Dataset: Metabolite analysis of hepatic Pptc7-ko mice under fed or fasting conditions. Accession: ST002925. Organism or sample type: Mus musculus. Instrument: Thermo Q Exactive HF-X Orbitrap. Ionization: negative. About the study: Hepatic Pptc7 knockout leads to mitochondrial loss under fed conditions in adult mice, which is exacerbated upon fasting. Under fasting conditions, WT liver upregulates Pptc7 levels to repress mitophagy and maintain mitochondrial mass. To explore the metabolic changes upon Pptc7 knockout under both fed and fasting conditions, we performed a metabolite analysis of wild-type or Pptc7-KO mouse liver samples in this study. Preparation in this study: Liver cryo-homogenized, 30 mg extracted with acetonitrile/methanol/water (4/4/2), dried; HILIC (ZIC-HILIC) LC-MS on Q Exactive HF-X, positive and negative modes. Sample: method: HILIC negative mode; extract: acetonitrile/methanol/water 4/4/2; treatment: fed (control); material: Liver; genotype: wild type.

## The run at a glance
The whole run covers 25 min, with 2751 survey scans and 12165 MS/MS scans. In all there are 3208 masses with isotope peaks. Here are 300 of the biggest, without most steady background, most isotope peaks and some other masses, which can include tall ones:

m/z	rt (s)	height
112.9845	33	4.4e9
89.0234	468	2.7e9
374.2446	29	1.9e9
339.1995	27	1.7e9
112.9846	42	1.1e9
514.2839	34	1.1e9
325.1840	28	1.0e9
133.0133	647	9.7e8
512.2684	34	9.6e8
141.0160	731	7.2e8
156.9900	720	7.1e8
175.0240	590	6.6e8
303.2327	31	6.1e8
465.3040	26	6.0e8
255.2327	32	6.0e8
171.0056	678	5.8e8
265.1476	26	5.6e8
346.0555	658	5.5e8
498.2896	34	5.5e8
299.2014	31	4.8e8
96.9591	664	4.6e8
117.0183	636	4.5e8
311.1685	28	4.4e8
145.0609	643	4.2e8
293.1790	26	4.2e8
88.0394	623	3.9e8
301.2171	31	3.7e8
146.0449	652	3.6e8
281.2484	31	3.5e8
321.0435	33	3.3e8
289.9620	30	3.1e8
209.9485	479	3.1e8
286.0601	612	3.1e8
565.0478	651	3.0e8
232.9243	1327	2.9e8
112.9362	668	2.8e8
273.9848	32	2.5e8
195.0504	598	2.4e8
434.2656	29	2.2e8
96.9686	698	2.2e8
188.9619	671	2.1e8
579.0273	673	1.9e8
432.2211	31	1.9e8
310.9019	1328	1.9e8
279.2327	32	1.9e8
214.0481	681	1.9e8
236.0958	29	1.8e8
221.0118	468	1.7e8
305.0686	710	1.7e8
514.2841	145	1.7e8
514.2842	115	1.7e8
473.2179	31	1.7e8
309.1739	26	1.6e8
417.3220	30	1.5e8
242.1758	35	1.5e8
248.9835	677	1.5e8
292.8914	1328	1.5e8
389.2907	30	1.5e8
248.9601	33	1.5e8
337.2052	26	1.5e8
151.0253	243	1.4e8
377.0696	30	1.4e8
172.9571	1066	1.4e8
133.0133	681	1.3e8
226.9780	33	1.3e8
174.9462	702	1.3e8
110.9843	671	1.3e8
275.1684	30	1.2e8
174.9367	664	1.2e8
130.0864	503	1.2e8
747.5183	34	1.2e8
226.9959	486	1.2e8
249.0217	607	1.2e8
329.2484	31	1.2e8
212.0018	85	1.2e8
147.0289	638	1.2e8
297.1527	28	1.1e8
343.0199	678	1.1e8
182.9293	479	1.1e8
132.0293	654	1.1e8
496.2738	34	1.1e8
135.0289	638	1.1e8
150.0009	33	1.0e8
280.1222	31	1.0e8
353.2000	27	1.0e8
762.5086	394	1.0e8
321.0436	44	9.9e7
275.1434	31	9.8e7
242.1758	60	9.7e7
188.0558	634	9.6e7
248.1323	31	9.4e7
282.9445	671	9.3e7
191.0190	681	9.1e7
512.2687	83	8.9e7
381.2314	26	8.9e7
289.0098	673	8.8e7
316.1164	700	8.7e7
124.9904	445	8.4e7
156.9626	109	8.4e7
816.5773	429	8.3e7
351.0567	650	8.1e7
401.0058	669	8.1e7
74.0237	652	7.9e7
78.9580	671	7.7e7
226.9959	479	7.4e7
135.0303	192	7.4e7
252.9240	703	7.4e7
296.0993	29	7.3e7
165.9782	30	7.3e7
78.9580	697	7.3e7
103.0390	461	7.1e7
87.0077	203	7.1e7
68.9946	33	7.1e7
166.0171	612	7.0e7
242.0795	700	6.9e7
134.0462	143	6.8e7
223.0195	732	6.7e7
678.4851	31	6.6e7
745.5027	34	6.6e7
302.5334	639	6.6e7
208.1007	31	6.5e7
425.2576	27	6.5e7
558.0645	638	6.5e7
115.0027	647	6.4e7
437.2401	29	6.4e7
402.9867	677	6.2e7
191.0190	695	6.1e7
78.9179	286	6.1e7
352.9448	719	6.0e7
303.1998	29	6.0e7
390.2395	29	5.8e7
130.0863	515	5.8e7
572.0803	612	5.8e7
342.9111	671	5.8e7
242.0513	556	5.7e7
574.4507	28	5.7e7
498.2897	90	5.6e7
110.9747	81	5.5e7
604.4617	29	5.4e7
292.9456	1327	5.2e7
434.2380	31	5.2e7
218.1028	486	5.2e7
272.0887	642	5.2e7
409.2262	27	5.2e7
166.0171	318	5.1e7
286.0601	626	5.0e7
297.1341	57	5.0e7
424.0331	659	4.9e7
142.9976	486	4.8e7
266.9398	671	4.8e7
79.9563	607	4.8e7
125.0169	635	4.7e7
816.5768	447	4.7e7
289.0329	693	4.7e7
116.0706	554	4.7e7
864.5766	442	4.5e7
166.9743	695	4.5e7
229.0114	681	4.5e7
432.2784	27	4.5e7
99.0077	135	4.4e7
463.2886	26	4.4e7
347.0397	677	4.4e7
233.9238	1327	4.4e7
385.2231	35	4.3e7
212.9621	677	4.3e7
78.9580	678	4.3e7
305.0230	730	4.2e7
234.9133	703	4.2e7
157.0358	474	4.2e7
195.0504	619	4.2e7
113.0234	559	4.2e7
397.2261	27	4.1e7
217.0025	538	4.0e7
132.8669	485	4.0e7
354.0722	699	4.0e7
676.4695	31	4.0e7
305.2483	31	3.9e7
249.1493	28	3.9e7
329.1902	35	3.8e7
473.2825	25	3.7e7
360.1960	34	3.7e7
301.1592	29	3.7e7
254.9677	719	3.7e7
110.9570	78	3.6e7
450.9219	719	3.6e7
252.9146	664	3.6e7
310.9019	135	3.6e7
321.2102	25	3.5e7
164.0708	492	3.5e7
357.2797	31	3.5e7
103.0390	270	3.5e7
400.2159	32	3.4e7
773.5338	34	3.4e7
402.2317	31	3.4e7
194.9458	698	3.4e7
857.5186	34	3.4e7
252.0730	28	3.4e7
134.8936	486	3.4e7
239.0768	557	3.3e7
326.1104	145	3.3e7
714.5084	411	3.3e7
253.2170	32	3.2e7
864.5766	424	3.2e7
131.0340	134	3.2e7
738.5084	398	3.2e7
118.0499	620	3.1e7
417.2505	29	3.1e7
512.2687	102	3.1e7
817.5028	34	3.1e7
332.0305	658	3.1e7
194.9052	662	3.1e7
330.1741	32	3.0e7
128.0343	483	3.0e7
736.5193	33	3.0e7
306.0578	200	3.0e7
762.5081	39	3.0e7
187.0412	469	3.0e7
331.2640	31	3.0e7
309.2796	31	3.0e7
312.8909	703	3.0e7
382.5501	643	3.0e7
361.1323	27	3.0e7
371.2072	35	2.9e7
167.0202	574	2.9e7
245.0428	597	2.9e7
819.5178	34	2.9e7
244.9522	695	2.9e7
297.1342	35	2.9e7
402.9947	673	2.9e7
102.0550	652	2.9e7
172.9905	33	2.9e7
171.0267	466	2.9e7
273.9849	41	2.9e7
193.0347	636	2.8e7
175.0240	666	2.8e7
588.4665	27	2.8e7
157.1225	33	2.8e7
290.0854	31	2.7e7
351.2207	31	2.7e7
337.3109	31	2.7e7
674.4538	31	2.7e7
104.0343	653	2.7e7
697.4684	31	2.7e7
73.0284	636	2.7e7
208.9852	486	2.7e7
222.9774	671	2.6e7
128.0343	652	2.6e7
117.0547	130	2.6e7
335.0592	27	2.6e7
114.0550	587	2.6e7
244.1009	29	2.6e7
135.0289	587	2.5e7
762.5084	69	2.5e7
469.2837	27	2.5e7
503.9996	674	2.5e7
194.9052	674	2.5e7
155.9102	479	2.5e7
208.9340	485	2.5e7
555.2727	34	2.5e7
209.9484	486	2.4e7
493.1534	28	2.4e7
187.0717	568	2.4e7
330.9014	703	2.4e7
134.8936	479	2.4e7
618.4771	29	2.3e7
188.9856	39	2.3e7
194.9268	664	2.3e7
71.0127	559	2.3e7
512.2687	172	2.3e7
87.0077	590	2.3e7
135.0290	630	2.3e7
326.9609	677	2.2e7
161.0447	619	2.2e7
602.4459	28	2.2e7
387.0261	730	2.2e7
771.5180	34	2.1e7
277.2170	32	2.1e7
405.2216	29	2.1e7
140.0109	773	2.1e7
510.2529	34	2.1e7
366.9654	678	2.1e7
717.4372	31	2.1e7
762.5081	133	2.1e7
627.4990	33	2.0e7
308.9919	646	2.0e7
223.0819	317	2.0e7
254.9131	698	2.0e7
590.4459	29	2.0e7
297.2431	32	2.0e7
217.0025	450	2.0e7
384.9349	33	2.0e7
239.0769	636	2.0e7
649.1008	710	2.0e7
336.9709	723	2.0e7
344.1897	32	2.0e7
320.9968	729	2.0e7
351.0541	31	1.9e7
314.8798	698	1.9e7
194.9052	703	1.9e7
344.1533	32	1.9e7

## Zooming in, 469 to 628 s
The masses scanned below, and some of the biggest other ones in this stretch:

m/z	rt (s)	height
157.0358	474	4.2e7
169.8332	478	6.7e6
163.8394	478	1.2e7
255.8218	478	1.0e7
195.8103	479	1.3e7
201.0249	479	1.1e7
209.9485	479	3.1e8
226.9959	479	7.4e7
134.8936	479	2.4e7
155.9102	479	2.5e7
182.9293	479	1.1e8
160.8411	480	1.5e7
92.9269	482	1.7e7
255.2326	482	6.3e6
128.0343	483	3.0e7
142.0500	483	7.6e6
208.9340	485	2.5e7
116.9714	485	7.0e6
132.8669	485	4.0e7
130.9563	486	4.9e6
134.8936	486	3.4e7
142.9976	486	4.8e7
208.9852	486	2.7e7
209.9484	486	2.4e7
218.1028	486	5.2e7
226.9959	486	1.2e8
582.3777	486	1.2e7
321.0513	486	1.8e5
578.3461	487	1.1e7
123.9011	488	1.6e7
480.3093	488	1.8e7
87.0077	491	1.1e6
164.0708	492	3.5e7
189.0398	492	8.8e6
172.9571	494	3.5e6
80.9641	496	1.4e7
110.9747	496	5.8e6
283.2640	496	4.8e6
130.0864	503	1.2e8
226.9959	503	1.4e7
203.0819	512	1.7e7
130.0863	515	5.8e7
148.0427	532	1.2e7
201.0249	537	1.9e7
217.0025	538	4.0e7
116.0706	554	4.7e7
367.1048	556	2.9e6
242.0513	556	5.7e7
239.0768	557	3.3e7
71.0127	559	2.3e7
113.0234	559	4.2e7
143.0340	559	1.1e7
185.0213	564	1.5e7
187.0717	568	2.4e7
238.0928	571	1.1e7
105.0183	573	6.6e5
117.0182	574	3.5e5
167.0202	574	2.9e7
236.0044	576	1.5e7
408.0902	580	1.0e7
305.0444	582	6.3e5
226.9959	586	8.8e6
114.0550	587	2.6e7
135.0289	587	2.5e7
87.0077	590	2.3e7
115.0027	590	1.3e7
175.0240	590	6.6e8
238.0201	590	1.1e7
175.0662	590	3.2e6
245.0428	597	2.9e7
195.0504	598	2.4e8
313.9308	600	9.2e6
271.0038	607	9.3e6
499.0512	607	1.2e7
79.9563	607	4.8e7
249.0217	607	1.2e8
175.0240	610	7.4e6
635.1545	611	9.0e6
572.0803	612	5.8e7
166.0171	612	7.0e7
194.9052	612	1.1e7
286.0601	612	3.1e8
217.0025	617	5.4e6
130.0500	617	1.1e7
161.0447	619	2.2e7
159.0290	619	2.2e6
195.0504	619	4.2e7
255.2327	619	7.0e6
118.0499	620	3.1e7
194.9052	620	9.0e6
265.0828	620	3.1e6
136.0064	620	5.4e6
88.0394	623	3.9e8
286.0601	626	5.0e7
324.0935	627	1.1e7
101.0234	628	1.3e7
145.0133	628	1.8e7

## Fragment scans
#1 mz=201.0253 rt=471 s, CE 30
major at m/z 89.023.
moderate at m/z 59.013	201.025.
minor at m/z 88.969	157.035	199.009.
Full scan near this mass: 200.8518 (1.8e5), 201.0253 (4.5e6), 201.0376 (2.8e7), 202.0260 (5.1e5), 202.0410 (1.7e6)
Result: Tentative formulas, best first: C5H13O4S2- 0.30. The spectrum may be mixed.

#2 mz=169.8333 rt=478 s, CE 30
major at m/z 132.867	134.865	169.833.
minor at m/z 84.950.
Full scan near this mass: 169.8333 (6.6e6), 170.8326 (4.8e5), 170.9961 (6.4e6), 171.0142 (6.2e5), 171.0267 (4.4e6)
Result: Reads as inorganic or metal-containing ion. This scan alone may not settle the call.

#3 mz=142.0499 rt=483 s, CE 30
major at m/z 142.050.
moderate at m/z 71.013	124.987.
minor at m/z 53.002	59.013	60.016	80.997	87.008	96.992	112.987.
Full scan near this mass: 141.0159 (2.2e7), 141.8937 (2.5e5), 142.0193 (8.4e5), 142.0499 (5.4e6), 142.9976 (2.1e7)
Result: Ion C6H8NO3-, likely [M-H]- of C6H9NO3; structure open.
Assigned peaks:
53.002 C3HO- (C3H7NO2 lost)
59.013 C2H3O2- (C4H5NO lost)
71.013 C3H3O2- (C3H5NO lost)
80.997 C4HO2- (C2H7NO lost)
87.008 C3H3O3- (C3H5N lost)
96.992 C4HO3- (C2H7N lost)
142.050 precursor

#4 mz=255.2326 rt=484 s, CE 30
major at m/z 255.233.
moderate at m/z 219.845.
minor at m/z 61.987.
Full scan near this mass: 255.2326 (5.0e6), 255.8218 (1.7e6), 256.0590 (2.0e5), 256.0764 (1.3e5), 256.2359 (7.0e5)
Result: Ion formula C16H31O2-; adduct and structure open. This scan alone may not settle the call.

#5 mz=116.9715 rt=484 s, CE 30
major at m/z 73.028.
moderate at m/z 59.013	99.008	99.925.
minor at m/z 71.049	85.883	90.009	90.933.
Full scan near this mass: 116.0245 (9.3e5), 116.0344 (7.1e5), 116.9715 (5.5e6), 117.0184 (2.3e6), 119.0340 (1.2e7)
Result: No annotation.

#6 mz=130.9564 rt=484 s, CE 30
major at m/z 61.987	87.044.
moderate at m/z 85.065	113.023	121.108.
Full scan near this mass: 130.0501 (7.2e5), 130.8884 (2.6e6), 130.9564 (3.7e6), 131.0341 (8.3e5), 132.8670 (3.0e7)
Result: Not annotated.

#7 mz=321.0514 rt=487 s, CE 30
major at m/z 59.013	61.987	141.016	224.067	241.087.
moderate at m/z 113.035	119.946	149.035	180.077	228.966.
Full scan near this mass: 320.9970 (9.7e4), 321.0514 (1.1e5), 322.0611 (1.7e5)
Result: No annotation.

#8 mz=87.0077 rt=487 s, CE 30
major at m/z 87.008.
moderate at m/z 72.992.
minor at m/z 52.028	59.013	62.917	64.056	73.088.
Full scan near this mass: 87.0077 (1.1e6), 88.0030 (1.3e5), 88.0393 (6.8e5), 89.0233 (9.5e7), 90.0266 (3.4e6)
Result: Mass differences fit CO to 59.013.

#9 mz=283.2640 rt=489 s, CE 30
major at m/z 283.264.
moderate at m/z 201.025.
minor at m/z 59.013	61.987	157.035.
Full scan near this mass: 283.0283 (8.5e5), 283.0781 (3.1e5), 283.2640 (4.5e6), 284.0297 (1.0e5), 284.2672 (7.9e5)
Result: Ion formula C18H35O2-; adduct and structure open.

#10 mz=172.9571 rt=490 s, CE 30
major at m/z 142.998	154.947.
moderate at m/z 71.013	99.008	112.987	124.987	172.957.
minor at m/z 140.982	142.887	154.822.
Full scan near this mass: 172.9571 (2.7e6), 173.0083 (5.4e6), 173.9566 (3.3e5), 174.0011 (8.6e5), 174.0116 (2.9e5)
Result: Reads as inorganic or metal-containing ion. The spectrum may be mixed.

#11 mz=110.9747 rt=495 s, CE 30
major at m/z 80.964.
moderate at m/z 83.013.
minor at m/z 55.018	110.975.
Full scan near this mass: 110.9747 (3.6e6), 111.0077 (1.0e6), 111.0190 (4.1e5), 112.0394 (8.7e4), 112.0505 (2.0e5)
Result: Best ion formula, uncertain: CH3O4S-.
Assigned peaks:
80.964 HO3S- (CH2O lost)
110.975 precursor

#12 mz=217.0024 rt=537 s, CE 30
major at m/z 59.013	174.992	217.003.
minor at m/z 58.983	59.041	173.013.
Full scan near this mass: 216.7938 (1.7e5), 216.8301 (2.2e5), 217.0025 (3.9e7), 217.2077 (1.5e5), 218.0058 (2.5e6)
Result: Tentative formulas, best first: C4H11O6P2- 0.18. Mass differences fit C2H2O to 174.992.

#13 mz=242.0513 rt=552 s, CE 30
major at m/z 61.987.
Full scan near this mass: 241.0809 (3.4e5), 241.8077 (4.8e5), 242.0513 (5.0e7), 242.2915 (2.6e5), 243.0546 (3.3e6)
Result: Best ion formula, uncertain: C6H12NO9-. This scan alone may not settle the call.

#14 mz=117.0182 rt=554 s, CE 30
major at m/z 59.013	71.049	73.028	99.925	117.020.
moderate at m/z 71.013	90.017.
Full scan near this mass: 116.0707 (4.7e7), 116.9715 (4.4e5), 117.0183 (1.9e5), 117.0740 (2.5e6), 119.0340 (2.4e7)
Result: Mass differences fit CO2 to 73.028. The spectrum may be mixed.

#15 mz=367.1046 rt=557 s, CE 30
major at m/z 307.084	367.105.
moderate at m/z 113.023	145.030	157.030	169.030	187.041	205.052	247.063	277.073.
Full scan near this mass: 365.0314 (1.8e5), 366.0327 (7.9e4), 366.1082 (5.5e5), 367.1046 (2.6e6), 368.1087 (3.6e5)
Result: Mass differences fit C6H10O5 to 205.052, C6H12O6 to 187.041.

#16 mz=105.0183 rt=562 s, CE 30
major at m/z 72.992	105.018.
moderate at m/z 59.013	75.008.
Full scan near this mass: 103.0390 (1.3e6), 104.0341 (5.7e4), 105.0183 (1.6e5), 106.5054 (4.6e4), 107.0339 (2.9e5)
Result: Best ion formula, uncertain: C3H5O4-.
Assigned peaks:
59.013 C2H3O2- (CH2O2 lost)
72.992 C2HO3- (CH4O lost)
75.008 C2H3O3- (CH2O lost)
105.018 precursor

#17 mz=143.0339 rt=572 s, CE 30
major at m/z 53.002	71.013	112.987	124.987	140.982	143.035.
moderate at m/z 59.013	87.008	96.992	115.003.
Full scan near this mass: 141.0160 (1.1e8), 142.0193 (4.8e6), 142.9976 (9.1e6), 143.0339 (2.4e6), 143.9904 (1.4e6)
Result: Best ion formula, uncertain: C6H7O4-. The spectrum may be mixed.
Assigned peaks:
53.002 C3HO- (C3H6O3 lost)
59.013 C2H3O2- (C4H4O2 lost)
71.013 C3H3O2- (C3H4O2 lost)
87.008 C3H3O3- (C3H4O lost)
96.992 C4HO3- (C2H6O lost)
112.987 C4HO4- (C2H6 lost)
115.003 C4H3O4- (C2H4 lost)
143.035 precursor

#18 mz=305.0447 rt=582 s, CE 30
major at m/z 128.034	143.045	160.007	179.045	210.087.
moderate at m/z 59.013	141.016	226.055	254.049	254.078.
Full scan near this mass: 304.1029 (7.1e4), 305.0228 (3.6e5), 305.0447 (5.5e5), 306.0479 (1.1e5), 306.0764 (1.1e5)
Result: Best ion formula, uncertain: C10H13N2O7S-. This spectrum alone may not be enough to confirm it.
Assigned peaks:
59.013 C2H3O2-
128.034 C5H6NO3-
143.045 C5H7N2O3-
160.007 C5H6NO3S-
179.045 C8H7N2O3-
Possible structures for C10H14N2O7S [M-H]- (probability):
N-(4-oxoglutaryl)-cysteinylglycine, O=C(O)CNC(=O)C(CS)NC(=O)CCC(=O)C(=O)O 24%
not listed 76%

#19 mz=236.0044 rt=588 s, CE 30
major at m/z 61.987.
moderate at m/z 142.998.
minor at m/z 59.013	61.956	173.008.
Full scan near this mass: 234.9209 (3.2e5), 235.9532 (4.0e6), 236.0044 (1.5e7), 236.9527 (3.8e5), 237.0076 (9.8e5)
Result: Tentative formulas, best first: C6H6NO9- 0.90; C7H10NO4S2- 0.10.

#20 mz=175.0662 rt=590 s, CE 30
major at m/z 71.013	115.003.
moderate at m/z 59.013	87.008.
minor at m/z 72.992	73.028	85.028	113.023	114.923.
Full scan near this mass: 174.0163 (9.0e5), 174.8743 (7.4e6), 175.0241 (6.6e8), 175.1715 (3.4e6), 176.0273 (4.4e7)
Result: Unknown. The spectrum may be mixed.

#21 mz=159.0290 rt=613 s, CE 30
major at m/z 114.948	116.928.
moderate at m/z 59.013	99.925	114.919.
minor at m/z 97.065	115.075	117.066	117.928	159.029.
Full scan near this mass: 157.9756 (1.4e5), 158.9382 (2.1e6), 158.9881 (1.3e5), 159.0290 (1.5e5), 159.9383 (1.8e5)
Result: Best ion formula, uncertain: C6H7O5-. This scan alone may not settle the call. Much of the strong signal is not assigned to this ion. The spectrum may be mixed.

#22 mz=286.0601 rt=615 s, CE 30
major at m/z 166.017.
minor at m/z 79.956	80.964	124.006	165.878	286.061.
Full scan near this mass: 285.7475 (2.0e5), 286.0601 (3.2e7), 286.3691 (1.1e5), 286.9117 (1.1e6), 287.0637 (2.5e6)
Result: Ion C8H16NO8S-, likely [M-H]- of C8H17NO8S; structure open.
Assigned peaks:
124.006 C2H6NO3S-
166.017 C4H8NO4S-
286.061 precursor
Possible structures for C8H17NO8S [M-H]- (probability):
O=S(=O)(O)CCNC1OC(CO)C(O)C(O)C1O 11%
O=CC(NCCS(=O)(=O)O)C(O)C(O)C(O)CO (in silico) 6%
O=C(CNCCS(=O)(=O)O)C(O)C(O)C(O)CO 4%
not listed 79%

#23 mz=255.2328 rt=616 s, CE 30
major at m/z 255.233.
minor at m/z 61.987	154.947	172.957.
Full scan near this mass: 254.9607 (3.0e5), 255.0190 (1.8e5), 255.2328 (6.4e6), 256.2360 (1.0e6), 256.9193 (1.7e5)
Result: Ion formula C16H31O2-; adduct and structure open.

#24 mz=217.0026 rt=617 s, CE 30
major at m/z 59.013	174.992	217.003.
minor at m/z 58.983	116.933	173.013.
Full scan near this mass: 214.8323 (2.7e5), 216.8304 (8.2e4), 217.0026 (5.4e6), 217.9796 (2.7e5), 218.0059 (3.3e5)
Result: Tentative formulas, best first: C4H11O6P2- 0.16. Mass differences fit C2H2O to 174.992.

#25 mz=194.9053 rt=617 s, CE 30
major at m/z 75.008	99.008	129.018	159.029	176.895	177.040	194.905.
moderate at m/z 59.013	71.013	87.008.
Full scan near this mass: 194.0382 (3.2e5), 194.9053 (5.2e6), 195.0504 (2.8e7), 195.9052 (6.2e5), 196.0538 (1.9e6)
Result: Mass differences fit H2O to 176.895. The spectrum may be mixed.

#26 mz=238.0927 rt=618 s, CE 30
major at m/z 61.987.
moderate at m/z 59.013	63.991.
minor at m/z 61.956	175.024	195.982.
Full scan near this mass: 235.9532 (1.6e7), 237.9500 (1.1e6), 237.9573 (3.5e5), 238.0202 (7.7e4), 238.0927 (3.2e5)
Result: Best ion formula, uncertain: C8H16NO7-. The spectrum may be mixed.
Assigned peaks:
59.013 C2H3O2-

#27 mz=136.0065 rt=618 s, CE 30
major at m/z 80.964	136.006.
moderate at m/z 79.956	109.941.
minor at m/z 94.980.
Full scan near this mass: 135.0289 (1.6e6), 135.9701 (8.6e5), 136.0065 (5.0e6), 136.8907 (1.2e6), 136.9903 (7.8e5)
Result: Reads as inorganic or metal-containing ion.

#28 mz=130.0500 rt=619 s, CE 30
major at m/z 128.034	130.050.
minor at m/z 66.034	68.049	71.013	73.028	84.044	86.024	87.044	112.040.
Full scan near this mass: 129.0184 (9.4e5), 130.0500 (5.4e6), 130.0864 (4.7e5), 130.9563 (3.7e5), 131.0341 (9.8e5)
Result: Ion formula C5H8NO3-; adduct and structure open.

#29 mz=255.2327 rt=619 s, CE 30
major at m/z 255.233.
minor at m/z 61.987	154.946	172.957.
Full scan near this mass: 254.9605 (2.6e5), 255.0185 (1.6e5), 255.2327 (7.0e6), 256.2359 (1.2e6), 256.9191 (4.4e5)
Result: Ion formula C16H31O2-; adduct and structure open.

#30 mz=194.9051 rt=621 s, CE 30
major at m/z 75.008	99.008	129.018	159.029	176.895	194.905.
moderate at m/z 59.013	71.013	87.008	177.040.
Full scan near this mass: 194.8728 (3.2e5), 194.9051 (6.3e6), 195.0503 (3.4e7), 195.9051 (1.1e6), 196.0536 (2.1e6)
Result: Mass differences fit H2O to 176.895. The spectrum may be mixed.

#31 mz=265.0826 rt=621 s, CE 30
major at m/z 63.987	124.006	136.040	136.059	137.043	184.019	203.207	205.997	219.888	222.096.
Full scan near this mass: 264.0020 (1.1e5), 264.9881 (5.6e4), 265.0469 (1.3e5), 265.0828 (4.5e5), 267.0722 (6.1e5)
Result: Best ion formula, uncertain: C12H13N2O5-. Much of the strong signal is not assigned to this ion.

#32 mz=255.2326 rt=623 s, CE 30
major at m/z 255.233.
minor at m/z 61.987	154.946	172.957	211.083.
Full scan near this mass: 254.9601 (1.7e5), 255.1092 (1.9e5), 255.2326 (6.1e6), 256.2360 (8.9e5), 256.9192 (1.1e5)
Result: Best ion formula, uncertain: C16H31O2-.

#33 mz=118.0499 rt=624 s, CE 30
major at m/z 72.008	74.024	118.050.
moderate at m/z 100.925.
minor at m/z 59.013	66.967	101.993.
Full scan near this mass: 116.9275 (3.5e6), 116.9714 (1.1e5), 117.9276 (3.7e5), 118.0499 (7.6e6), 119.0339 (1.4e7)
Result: Mass differences fit C2H6O to 72.008.

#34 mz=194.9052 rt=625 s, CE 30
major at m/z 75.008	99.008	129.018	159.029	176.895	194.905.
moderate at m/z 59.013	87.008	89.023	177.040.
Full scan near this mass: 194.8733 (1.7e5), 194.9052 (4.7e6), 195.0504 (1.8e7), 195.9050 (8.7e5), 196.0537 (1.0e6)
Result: Mass differences fit H2O to 176.895. The spectrum may be mixed.

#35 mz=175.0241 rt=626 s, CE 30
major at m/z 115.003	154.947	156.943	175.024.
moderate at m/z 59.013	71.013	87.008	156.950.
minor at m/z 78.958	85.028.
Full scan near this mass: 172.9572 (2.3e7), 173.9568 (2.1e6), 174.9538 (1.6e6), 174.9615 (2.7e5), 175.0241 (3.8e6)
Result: Ion formula C6H7O6-; adduct and structure open.

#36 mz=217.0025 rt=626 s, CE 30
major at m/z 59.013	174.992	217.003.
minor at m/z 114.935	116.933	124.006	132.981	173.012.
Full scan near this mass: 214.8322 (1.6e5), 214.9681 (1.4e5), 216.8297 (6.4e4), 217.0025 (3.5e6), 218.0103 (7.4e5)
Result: Tentative formulas, best first: C4H11O6P2- 0.25. Mass differences fit C2H2O to 174.992.

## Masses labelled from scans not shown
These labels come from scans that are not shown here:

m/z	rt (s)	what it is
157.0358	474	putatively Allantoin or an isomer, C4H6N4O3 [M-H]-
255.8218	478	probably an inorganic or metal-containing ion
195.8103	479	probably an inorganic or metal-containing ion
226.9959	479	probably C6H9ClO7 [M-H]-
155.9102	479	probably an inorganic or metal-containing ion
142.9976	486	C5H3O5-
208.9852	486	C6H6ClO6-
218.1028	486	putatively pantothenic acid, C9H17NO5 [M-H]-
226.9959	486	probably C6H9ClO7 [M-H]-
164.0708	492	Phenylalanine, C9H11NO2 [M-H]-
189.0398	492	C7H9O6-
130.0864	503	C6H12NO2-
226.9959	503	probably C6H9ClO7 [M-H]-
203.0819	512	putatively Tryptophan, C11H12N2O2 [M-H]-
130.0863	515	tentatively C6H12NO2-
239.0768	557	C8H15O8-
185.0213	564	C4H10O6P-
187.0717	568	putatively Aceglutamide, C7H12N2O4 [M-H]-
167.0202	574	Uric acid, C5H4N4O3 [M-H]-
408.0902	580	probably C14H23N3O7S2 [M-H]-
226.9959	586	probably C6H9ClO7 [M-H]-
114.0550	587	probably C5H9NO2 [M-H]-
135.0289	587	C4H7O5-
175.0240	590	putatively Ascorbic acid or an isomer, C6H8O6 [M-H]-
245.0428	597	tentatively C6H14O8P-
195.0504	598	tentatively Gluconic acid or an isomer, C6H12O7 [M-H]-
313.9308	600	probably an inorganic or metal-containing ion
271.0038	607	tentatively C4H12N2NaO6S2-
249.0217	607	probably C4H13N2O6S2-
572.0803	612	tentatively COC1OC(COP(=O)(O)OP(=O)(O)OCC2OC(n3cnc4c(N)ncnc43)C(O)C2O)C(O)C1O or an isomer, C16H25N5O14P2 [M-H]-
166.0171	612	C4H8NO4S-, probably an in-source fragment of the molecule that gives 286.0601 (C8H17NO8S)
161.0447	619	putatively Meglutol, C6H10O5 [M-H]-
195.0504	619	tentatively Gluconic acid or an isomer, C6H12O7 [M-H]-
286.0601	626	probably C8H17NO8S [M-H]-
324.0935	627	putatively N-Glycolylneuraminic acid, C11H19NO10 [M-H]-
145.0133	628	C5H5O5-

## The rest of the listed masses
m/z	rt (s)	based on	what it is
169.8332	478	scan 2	probably an inorganic or metal-containing ion
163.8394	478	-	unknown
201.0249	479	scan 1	unknown
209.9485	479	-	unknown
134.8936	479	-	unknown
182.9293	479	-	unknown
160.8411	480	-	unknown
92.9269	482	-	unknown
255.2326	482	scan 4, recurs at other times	probably C16H31O2- (perhaps background, or a peak's tail)
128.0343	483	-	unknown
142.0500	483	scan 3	probably C6H9NO3 [M-H]-
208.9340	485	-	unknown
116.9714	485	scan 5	unknown
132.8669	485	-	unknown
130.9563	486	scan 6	unknown
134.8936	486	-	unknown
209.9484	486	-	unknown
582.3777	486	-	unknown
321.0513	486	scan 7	unknown
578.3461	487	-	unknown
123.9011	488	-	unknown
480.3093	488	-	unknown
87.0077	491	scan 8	unknown
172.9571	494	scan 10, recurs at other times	probably an inorganic or metal-containing ion (perhaps background, or a peak's tail)
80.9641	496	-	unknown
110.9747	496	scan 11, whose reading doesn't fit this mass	unknown
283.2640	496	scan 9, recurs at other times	probably C18H35O2- (perhaps background, or a peak's tail)
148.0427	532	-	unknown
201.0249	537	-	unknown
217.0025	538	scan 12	unknown
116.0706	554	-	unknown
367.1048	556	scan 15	unknown
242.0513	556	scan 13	tentatively C6H12NO9-
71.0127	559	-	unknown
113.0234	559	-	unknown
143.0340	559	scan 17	tentatively C6H7O4- (the spectrum may be mixed)
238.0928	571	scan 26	tentatively C8H16NO7- (the spectrum may be mixed)
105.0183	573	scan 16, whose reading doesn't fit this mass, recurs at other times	unknown (perhaps background, or a peak's tail)
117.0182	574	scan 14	unknown
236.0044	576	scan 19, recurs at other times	unknown (perhaps background, or a peak's tail)
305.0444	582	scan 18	tentatively C10H13N2O7S-
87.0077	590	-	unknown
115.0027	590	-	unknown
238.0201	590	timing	probably [M+NO3]- of the molecule that gives 175.0240 (putatively Ascorbic acid or an isomer)
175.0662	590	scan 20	unknown
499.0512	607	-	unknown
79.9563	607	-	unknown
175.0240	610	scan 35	probably C6H7O6-
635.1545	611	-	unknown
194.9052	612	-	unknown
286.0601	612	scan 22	probably C8H17NO8S [M-H]-
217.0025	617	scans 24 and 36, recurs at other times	unknown (perhaps background, or a peak's tail)
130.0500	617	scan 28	probably C5H8NO3-
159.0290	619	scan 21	tentatively C6H7O5- (the spectrum may be mixed)
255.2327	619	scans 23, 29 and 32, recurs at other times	probably C16H31O2- (perhaps background, or a peak's tail)
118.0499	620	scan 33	unknown
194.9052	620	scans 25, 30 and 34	unknown
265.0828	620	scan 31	tentatively C12H13N2O5- (the spectrum may be mixed)
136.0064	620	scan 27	probably an inorganic or metal-containing ion
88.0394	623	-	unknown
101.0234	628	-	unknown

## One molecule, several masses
- At 590 s, 2 masses probably come from one molecule, putatively Ascorbic acid or an isomer (C6H8O6): 175.0240 [M-H]- and 238.0201 [M+NO3]-.
- At 612 s, 2 masses probably come from one molecule, C8H17NO8S: 286.0601 [M-H]- and 166.0171 fragment.